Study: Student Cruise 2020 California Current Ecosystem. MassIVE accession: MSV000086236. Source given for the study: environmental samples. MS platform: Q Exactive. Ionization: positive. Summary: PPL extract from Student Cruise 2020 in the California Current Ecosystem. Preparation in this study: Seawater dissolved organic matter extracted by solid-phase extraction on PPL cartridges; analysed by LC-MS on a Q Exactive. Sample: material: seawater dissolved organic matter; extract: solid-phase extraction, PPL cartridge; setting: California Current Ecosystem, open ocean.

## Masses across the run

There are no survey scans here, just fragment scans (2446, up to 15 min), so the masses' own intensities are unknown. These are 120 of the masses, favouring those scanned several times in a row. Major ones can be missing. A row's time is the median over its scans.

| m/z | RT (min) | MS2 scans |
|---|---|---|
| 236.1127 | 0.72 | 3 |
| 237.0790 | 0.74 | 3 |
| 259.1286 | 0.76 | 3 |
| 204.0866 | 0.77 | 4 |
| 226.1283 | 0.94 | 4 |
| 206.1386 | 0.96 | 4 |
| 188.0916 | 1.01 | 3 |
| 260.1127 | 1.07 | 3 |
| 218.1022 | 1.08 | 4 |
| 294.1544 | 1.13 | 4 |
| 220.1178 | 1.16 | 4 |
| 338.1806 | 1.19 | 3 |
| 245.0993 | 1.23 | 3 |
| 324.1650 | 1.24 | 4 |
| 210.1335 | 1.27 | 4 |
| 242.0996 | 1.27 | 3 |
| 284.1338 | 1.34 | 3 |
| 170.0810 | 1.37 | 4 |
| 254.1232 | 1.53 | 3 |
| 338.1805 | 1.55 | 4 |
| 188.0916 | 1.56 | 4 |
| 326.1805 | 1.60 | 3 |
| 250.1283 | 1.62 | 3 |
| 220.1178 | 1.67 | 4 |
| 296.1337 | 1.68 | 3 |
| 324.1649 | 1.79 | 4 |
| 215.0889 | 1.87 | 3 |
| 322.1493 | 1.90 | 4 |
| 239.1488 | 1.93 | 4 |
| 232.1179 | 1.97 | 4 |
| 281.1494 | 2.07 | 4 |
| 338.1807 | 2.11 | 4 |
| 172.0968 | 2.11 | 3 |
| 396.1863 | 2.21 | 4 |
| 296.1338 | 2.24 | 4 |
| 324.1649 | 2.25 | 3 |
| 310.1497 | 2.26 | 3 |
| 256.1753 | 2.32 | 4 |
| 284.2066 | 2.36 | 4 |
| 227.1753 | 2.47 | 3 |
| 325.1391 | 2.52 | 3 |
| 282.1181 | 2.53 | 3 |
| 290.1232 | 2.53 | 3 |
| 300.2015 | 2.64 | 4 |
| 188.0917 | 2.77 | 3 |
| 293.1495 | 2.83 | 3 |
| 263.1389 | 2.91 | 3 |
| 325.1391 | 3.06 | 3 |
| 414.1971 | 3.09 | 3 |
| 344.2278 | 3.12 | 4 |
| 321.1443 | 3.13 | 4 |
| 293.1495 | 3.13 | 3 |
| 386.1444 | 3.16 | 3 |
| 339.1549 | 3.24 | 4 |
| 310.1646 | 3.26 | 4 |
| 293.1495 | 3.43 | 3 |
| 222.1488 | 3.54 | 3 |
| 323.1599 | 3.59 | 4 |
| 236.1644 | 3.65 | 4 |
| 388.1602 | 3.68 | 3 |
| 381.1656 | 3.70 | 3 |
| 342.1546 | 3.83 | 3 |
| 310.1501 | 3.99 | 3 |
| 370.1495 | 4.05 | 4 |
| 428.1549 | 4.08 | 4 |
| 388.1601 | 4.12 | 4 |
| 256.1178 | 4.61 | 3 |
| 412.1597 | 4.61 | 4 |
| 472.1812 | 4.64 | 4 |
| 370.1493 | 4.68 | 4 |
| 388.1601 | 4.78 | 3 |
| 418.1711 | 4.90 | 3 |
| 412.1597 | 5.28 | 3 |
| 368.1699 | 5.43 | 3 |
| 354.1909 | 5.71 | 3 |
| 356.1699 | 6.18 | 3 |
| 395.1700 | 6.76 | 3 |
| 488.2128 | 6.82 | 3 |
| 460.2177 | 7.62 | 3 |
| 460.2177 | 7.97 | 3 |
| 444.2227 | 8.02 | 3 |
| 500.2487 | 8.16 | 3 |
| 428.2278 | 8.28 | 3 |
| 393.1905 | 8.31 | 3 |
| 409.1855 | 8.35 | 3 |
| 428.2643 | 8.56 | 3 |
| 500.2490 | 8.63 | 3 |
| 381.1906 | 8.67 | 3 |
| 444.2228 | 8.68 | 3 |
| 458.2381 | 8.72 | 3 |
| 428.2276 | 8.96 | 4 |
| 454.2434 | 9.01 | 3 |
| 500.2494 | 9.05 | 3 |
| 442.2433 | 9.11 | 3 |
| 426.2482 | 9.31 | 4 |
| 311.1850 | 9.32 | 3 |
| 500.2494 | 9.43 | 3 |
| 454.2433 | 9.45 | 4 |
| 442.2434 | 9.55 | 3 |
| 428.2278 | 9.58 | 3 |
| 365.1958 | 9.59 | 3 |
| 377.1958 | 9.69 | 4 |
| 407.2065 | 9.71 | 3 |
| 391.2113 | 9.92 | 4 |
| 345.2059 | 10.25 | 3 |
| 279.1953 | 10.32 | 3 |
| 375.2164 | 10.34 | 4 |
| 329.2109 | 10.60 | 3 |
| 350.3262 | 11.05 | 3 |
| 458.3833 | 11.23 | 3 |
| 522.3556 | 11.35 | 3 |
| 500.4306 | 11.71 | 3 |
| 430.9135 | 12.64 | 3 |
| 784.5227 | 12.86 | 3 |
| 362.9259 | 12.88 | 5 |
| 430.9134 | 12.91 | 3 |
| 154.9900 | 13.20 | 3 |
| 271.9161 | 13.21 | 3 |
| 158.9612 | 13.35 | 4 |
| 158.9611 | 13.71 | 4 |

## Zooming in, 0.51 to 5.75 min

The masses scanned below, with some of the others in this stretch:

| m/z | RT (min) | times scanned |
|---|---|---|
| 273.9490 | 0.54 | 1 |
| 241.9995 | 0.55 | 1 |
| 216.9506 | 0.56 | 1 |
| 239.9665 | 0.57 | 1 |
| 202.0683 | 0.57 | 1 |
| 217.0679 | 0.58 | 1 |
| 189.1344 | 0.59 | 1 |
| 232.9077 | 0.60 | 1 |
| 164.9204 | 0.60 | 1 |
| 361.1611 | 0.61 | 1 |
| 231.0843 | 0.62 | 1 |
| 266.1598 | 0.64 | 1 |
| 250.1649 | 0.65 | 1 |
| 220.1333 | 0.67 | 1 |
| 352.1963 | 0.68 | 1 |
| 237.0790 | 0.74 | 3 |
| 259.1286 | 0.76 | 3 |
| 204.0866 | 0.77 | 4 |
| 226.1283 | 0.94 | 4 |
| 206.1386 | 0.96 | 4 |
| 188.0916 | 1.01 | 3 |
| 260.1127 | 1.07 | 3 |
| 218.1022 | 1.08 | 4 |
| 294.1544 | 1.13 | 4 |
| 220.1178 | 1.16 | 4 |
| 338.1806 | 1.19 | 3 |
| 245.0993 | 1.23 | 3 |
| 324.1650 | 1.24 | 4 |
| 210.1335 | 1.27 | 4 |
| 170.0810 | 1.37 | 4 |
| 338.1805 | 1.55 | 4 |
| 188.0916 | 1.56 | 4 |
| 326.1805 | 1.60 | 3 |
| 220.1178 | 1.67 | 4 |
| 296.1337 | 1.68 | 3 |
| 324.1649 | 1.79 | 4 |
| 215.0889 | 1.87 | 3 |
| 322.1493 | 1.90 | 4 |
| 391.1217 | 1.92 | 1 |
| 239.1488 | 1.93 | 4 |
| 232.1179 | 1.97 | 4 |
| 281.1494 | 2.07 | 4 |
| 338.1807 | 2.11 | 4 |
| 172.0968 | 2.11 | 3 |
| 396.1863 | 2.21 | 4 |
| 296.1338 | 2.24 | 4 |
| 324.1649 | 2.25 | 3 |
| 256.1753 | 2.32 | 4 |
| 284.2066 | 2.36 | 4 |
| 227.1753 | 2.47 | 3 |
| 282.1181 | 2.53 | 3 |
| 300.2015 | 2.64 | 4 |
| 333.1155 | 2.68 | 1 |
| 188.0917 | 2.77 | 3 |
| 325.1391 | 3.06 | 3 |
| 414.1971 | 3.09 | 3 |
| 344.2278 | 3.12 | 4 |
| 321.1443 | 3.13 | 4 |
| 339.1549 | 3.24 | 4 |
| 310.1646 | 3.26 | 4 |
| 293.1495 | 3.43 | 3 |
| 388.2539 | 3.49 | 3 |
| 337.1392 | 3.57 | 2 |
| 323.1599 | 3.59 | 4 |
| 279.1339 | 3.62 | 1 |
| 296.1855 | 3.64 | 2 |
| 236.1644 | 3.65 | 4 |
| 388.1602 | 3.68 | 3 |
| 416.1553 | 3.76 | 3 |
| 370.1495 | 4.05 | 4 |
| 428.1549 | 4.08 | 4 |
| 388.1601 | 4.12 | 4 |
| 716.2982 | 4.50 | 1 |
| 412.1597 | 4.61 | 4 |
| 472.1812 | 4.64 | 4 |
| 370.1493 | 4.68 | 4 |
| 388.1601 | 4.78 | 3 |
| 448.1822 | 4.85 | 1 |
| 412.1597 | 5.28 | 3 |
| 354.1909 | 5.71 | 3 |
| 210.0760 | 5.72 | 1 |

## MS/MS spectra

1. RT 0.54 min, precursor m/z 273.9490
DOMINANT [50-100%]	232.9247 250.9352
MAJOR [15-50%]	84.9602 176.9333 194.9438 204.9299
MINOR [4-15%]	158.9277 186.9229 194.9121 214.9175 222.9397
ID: Reads as inorganic or metal-containing ion.

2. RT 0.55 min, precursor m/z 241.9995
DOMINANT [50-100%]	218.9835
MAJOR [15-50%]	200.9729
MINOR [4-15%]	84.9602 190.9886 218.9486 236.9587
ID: Reads as inorganic or metal-containing ion.

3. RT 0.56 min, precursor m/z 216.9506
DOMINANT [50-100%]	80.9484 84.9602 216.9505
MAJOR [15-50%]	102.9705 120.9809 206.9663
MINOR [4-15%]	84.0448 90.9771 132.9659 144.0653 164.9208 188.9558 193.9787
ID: Reads as inorganic or metal-containing ion.

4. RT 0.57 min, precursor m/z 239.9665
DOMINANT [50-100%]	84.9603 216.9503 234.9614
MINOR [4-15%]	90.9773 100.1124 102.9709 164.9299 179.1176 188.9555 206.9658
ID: Reads as inorganic or metal-containing ion.

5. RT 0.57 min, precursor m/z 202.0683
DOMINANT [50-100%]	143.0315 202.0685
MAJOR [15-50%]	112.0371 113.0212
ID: [M+Na]+ of C6H13NO5; best candidate, uncertain: Glucosamine, NC1C(O)OC(CO)C(O)C1O. Likely class: Organooxygen compounds.
Candidates for C6H13NO5 [M+Na]+, with the chance of each: Glucosamine, NC1C(O)OC(CO)C(O)C1O (0.56); 2-amino-3,4,5,6-tetrahydroxyhexanal, NC(C=O)C(O)C(O)C(O)CO (0.10); not listed (0.34)
Annotated peaks: 202.0685: C6H13NNaO5+ (precursor); 143.0315: C4H8NaO4+ (loss of C2H5NO); 113.0212: C3H6NaO3+ (loss of C3H7NO2); 112.0371: C3H7NNaO2+ (loss of C3H6O3)

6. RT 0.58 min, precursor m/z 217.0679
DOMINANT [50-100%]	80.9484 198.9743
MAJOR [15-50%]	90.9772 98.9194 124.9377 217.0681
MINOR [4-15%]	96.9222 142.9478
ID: Reads as inorganic or metal-containing ion.

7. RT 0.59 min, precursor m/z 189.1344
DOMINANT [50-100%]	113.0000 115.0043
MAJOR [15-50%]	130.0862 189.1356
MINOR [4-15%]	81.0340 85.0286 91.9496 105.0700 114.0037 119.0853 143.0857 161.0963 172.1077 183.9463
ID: Ion formula C7H17N4O2+; adduct and structure open. This scan alone may not settle the call. Much of the strong signal is not assigned to this ion.

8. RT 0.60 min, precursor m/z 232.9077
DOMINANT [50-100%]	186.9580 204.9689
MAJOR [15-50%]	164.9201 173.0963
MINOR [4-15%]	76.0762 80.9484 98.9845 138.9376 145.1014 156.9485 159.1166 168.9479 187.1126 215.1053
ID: Not annotated.

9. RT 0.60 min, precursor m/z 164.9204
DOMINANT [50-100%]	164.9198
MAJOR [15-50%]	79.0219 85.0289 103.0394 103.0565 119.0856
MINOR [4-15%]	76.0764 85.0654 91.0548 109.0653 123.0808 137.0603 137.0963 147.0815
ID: No confident match or formula.

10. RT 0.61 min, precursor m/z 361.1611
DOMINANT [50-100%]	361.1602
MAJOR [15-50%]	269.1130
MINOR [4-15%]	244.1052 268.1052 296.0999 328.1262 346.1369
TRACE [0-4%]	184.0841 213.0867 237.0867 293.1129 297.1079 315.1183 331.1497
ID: C15H25N2O8+; most likely C15H24N2O8 as [M+H]+. No structure assigned.

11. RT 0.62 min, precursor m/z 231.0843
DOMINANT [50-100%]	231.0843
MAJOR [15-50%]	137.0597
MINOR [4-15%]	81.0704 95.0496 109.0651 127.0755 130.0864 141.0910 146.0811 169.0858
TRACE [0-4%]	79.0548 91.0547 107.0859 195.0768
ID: Best ion formula, uncertain: C8H16NaO6+.
Annotated peaks: 231.0843: C8H16NaO6+ (precursor); 137.0597: C8H9O2+; 127.0755: C7H11O2+; 109.0651: C7H9O+; 95.0496: C6H7O+; 91.0547: C7H7+; 81.0704: C6H9+; 79.0548: C6H7+

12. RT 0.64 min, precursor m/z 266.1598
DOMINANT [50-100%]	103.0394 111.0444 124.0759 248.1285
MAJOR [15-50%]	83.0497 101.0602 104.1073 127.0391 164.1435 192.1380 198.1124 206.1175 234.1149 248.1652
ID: Best ion formula, uncertain: C11H24NO6+. This scan alone may not settle the call.
Annotated peaks: 198.1124: C10H16NO3+; 127.0391: C6H7O3+; 124.0759: C7H10NO+; 111.0444: C6H7O2+; 104.1073: C5H14NO+ (loss of C6H10O5); 103.0394: C4H7O3+ (loss of C7H17NO3); 101.0602: C5H9O2+ (loss of C6H15NO4); 83.0497: C5H7O+

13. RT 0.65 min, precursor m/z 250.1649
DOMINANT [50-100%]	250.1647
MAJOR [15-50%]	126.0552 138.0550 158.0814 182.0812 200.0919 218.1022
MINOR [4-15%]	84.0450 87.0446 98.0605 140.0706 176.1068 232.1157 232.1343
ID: Best ion formula, uncertain: C11H24NO5+. This spectrum alone may not be enough to confirm it.

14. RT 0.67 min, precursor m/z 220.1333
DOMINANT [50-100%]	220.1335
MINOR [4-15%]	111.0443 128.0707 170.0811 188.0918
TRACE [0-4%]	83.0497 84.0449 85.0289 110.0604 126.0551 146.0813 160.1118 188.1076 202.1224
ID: C13H18NO2+; most likely C13H17NO2 as [M+H]+. No structure assigned.
Annotated peaks: 220.1335: C13H18NO2+ (precursor); 202.1224: C13H16NO+ (loss of H2O); 188.1076: C12H14NO+ (loss of CH4O); 160.1118: C11H14N+ (loss of C2H4O2); 128.0707: C6H10NO2+ (loss of C7H8); 126.0551: C6H8NO2+ (loss of C7H10); 111.0443: C6H7O2+ (loss of C7H11N); 110.0604: C6H8NO+ (loss of C7H10O); 85.0289: C4H5O2+ (loss of C9H13N); 84.0449: C4H6NO+ (loss of C9H12O); 83.0497: C5H7O+ (loss of C8H11NO)

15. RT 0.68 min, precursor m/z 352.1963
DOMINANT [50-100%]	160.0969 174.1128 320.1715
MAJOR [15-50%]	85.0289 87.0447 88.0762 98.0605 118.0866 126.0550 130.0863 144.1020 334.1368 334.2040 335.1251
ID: C15H30NO8+; most likely C15H29NO8 as [M+H]+. No structure assigned. Likely class: Organooxygen compounds. This scan alone may not settle the call.
Annotated peaks: 320.1715: C14H26NO7+ (loss of CH4O); 174.1128: C8H16NO3+ (loss of C7H14O5); 160.0969: C7H14NO3+ (loss of C8H16O5); 144.1020: C7H14NO2+; 130.0863: C6H12NO2+; 126.0550: C6H8NO2+; 118.0866: C5H12NO2+; 98.0605: C5H8NO+; 88.0762: C4H10NO+; 87.0447: C4H7O2+; 85.0289: C4H5O2+

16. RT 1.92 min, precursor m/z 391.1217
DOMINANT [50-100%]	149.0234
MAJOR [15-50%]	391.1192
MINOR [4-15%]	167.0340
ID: C14H24NaO11+; most likely C14H24O11 as [M+Na]+. No structure assigned. Another ion of the same compound would help confirm this.
Annotated peaks: 391.1192: C14H24NaO11+ (precursor); 167.0340: C8H7O4+; 149.0234: C8H5O3+

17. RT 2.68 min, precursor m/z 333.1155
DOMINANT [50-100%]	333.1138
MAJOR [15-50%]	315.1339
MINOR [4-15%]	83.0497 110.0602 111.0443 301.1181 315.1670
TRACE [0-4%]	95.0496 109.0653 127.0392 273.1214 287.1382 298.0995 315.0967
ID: Low-mass fragments fit 127.0392 C6H7O3+, 111.0443 C6H7O2+, 110.0602 C6H8NO+, 109.0653 C7H9O+, 95.0496 C6H7O+, 83.0497 C5H7O+.

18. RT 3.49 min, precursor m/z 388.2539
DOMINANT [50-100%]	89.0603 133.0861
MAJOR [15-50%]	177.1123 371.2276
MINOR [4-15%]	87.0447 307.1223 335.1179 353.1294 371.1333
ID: [M+NH4]+ of C16H34O9, probably Octaethylene glycol, OCCOCCOCCOCCOCCOCCOCCOCCO. Likely class: Organooxygen compounds.
Candidates for C16H34O9 [M+NH4]+, with the chance of each: Octaethylene glycol, OCCOCCOCCOCCOCCOCCOCCOCCO (0.87); not listed (0.13)
Annotated peaks: 371.2276: C16H35O9+ (loss of NH3); 177.1123: C8H17O4+; 133.0861: C6H13O3+; 89.0603: C4H9O2+; 87.0447: C4H7O2+

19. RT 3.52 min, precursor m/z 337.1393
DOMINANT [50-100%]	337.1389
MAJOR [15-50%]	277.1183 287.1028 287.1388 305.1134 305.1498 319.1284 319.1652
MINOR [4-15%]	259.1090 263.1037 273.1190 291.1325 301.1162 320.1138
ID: Best ion formula, uncertain: C16H21N2O6+.
Annotated peaks: 337.1389: C16H21N2O6+ (precursor); 320.1138: C16H18NO6+ (loss of NH3); 305.1134: C15H17N2O5+ (loss of CH4O); 287.1028: C15H15N2O4+; 277.1183: C14H17N2O4+ (loss of C2H4O2); 263.1037: C13H15N2O4+ (loss of C3H6O2); 259.1090: C14H15N2O3+ (loss of C2H6O3)

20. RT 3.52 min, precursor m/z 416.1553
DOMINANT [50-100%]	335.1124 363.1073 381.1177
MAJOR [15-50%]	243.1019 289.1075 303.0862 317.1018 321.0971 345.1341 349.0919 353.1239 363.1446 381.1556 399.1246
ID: C18H26NO10+; most likely C18H22O10 as [M+NH4]+. No structure assigned.

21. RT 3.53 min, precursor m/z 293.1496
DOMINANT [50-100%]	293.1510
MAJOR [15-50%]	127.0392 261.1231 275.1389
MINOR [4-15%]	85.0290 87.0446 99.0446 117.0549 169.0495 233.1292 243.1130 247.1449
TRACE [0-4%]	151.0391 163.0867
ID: C15H21N2O4+; most likely C15H20N2O4 as [M+H]+. No structure assigned.
Annotated peaks: 293.1510: C15H21N2O4+ (precursor); 275.1389: C15H19N2O3+ (loss of H2O); 247.1449: C14H19N2O2+ (loss of CH2O2); 243.1130: C14H15N2O2+; 233.1292: C13H17N2O2+ (loss of C2H4O2); 169.0495: C8H9O4+ (loss of C7H12N2); 163.0867: C9H11N2O+ (loss of C6H10O3); 151.0391: C8H7O3+ (loss of C7H14N2O); 127.0392: C6H7O3+ (loss of C9H14N2O); 117.0549: C5H9O3+ (loss of C10H12N2O); 99.0446: C5H7O2+ (loss of C10H14N2O2); 87.0446: C4H7O2+; 85.0290: C4H5O2+

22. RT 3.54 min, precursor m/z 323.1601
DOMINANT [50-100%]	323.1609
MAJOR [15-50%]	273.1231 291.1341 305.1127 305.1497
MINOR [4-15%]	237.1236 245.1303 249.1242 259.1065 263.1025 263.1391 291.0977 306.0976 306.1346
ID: Best ion formula, uncertain: C16H23N2O5+.
Annotated peaks: 323.1609: C16H23N2O5+ (precursor); 306.1346: C16H20NO5+ (loss of NH3); 305.1497: C16H21N2O4+ (loss of H2O); 291.1341: C15H19N2O4+ (loss of CH4O); 263.1391: C14H19N2O3+ (loss of C2H4O2); 263.1025: C13H15N2O4+ (loss of C3H8O); 249.1242: C13H17N2O3+ (loss of C3H6O2); 237.1236: C12H17N2O3+ (loss of C4H6O2)

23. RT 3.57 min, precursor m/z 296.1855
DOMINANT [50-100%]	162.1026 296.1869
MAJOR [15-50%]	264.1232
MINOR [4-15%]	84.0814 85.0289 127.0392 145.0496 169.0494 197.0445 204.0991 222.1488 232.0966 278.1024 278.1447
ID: Best ion formula, uncertain: C16H26NO4+. This spectrum alone may not be enough to confirm it.

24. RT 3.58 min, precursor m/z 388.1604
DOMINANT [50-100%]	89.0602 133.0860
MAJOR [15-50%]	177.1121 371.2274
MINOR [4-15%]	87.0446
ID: C17H26NO9+; most likely C17H22O9 as [M+NH4]+. No structure assigned.
Annotated peaks: 177.1121: C8H17O4+; 133.0860: C6H13O3+; 89.0602: C4H9O2+; 87.0446: C4H7O2+

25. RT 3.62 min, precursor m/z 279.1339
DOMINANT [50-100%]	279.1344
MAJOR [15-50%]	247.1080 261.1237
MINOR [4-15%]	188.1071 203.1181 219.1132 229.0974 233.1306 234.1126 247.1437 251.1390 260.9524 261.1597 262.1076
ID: C14H19N2O4+; most likely C14H18N2O4 as [M+H]+. No structure assigned.
Annotated peaks: 279.1344: C14H19N2O4+ (precursor); 262.1076: C14H16NO4+ (loss of NH3); 261.1237: C14H17N2O3+ (loss of H2O); 251.1390: C13H19N2O3+ (loss of CO); 247.1080: C13H15N2O3+ (loss of CH4O); 234.1126: C13H16NO3+ (loss of CH3NO); 229.0974: C13H13N2O2+; 219.1132: C12H15N2O2+ (loss of C2H4O2); 203.1181: C12H15N2O+ (loss of C2H4O3); 188.1071: C12H14NO+ (loss of C2H5NO3)

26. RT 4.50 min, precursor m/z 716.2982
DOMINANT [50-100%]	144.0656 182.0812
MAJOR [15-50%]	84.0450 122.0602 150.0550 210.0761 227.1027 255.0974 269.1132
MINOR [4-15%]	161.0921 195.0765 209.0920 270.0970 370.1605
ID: Best ion formula, uncertain: C30H46N5O15+.
Annotated peaks: 370.1605: C28H20N+; 269.1132: C12H17N2O5+; 255.0974: C11H15N2O5+; 227.1027: C10H15N2O4+; 210.0761: C10H12NO4+; 209.0920: C10H13N2O3+; 195.0765: C9H11N2O3+; 182.0812: C9H12NO3+; 161.0921: C6H13N2O3+; 150.0550: C8H8NO2+; 144.0656: C6H10NO3+; 122.0602: C7H8NO+; 84.0450: C4H6NO+

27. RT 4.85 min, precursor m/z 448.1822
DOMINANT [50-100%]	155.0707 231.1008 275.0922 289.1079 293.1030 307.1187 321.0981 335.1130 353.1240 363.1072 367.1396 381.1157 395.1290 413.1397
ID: Best ion formula, uncertain: C19H30NO11+. Another ion of the same compound would help confirm this.
Annotated peaks: 367.1396: C18H23O8+; 353.1240: C17H21O8+; 335.1130: C17H19O7+; 321.0981: C16H17O7+; 307.1187: C16H19O6+; 289.1079: C16H17O5+; 155.0707: C8H11O3+

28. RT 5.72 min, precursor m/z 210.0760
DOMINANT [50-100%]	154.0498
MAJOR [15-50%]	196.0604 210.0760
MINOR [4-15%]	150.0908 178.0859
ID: C10H12NO4+; most likely C10H11NO4 as [M+H]+. No structure assigned.
Annotated peaks: 210.0760: C10H12NO4+ (precursor); 196.0604: C9H10NO4+ (loss of CH2); 154.0498: C7H8NO3+ (loss of C3H4O)

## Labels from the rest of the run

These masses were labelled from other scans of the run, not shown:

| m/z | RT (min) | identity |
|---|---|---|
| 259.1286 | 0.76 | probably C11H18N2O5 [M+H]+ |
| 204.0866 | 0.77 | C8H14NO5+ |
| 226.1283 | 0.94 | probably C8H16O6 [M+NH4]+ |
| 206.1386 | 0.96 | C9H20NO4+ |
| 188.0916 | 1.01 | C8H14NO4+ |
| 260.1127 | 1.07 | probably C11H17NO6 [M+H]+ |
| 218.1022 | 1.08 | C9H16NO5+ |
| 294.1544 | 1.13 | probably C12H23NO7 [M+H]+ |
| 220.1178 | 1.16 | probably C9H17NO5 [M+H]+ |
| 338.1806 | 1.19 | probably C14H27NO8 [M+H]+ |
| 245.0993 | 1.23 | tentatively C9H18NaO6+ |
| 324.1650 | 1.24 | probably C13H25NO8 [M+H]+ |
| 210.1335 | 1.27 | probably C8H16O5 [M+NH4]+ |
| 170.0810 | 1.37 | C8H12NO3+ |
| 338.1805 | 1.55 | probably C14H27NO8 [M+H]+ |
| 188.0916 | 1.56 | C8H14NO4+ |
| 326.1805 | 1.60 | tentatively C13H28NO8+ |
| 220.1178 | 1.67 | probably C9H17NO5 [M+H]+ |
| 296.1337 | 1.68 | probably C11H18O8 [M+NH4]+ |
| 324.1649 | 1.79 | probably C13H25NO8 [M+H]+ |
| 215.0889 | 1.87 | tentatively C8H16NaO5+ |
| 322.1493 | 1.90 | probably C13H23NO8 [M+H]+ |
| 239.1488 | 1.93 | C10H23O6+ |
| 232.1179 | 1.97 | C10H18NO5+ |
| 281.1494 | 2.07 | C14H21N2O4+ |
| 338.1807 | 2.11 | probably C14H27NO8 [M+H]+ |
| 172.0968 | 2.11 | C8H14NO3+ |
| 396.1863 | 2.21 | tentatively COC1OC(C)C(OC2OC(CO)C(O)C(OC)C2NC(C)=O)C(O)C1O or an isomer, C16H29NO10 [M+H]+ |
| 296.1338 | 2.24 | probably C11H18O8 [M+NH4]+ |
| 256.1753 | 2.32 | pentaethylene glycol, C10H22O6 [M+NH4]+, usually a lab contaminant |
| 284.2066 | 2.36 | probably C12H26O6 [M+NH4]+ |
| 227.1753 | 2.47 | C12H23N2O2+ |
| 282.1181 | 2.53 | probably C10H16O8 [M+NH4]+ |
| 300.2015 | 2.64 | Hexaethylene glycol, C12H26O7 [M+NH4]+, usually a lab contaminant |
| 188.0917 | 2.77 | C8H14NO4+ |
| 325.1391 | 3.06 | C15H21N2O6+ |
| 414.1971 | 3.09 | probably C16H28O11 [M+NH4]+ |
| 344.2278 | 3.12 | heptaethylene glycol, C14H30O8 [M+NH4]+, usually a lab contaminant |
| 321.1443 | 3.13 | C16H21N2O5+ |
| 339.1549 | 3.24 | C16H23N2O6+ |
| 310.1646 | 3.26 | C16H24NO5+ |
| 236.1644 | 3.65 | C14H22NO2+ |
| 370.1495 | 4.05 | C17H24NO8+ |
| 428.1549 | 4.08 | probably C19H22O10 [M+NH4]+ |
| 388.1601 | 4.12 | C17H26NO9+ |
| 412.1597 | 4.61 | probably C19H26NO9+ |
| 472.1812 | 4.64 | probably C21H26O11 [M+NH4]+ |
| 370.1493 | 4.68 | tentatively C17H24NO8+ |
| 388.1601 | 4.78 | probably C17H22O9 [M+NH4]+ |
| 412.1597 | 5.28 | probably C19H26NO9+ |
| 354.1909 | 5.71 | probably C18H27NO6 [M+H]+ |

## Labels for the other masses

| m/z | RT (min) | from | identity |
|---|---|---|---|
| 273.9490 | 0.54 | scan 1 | probably an inorganic or metal-containing ion |
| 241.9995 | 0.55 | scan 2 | probably an inorganic or metal-containing ion |
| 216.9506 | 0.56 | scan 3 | probably an inorganic or metal-containing ion |
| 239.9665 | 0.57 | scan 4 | probably an inorganic or metal-containing ion |
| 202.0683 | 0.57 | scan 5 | tentatively Glucosamine, C6H13NO5 [M+Na]+ |
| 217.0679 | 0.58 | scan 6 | probably an inorganic or metal-containing ion |
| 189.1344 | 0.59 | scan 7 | probably C7H17N4O2+ (the spectrum may be mixed) |
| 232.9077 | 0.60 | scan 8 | unassigned |
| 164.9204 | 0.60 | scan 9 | unassigned |
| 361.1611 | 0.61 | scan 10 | probably C15H24N2O8 [M+H]+ |
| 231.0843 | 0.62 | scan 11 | tentatively C8H16NaO6+ |
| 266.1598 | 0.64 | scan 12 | tentatively C11H24NO6+ |
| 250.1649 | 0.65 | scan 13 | tentatively C11H24NO5+ |
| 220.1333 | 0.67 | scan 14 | probably C13H17NO2 [M+H]+ |
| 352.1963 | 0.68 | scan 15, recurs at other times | probably C15H29NO8 [M+H]+ (perhaps background, or a peak's tail) |
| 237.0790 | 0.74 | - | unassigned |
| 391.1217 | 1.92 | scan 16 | probably C14H24O11 [M+Na]+ |
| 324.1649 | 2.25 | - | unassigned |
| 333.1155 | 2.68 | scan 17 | unassigned |
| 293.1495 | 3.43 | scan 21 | probably C15H20N2O4 [M+H]+ |
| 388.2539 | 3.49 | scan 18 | likely Octaethylene glycol, C16H34O9 [M+NH4]+, usually a lab contaminant |
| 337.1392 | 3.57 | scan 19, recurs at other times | tentatively C16H21N2O6+ (perhaps background, or a peak's tail) |
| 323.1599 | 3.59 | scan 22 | tentatively C16H23N2O5+ |
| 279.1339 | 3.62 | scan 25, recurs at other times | probably C14H18N2O4 [M+H]+ (perhaps background, or a peak's tail) |
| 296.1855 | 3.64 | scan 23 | tentatively C16H26NO4+ |
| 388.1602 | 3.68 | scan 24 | probably C17H22O9 [M+NH4]+ |
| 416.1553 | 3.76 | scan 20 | probably C18H22O10 [M+NH4]+ |
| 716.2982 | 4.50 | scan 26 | tentatively C30H46N5O15+ |
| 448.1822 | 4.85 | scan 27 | tentatively C19H30NO11+ |
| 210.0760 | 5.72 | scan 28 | probably C10H11NO4 [M+H]+ |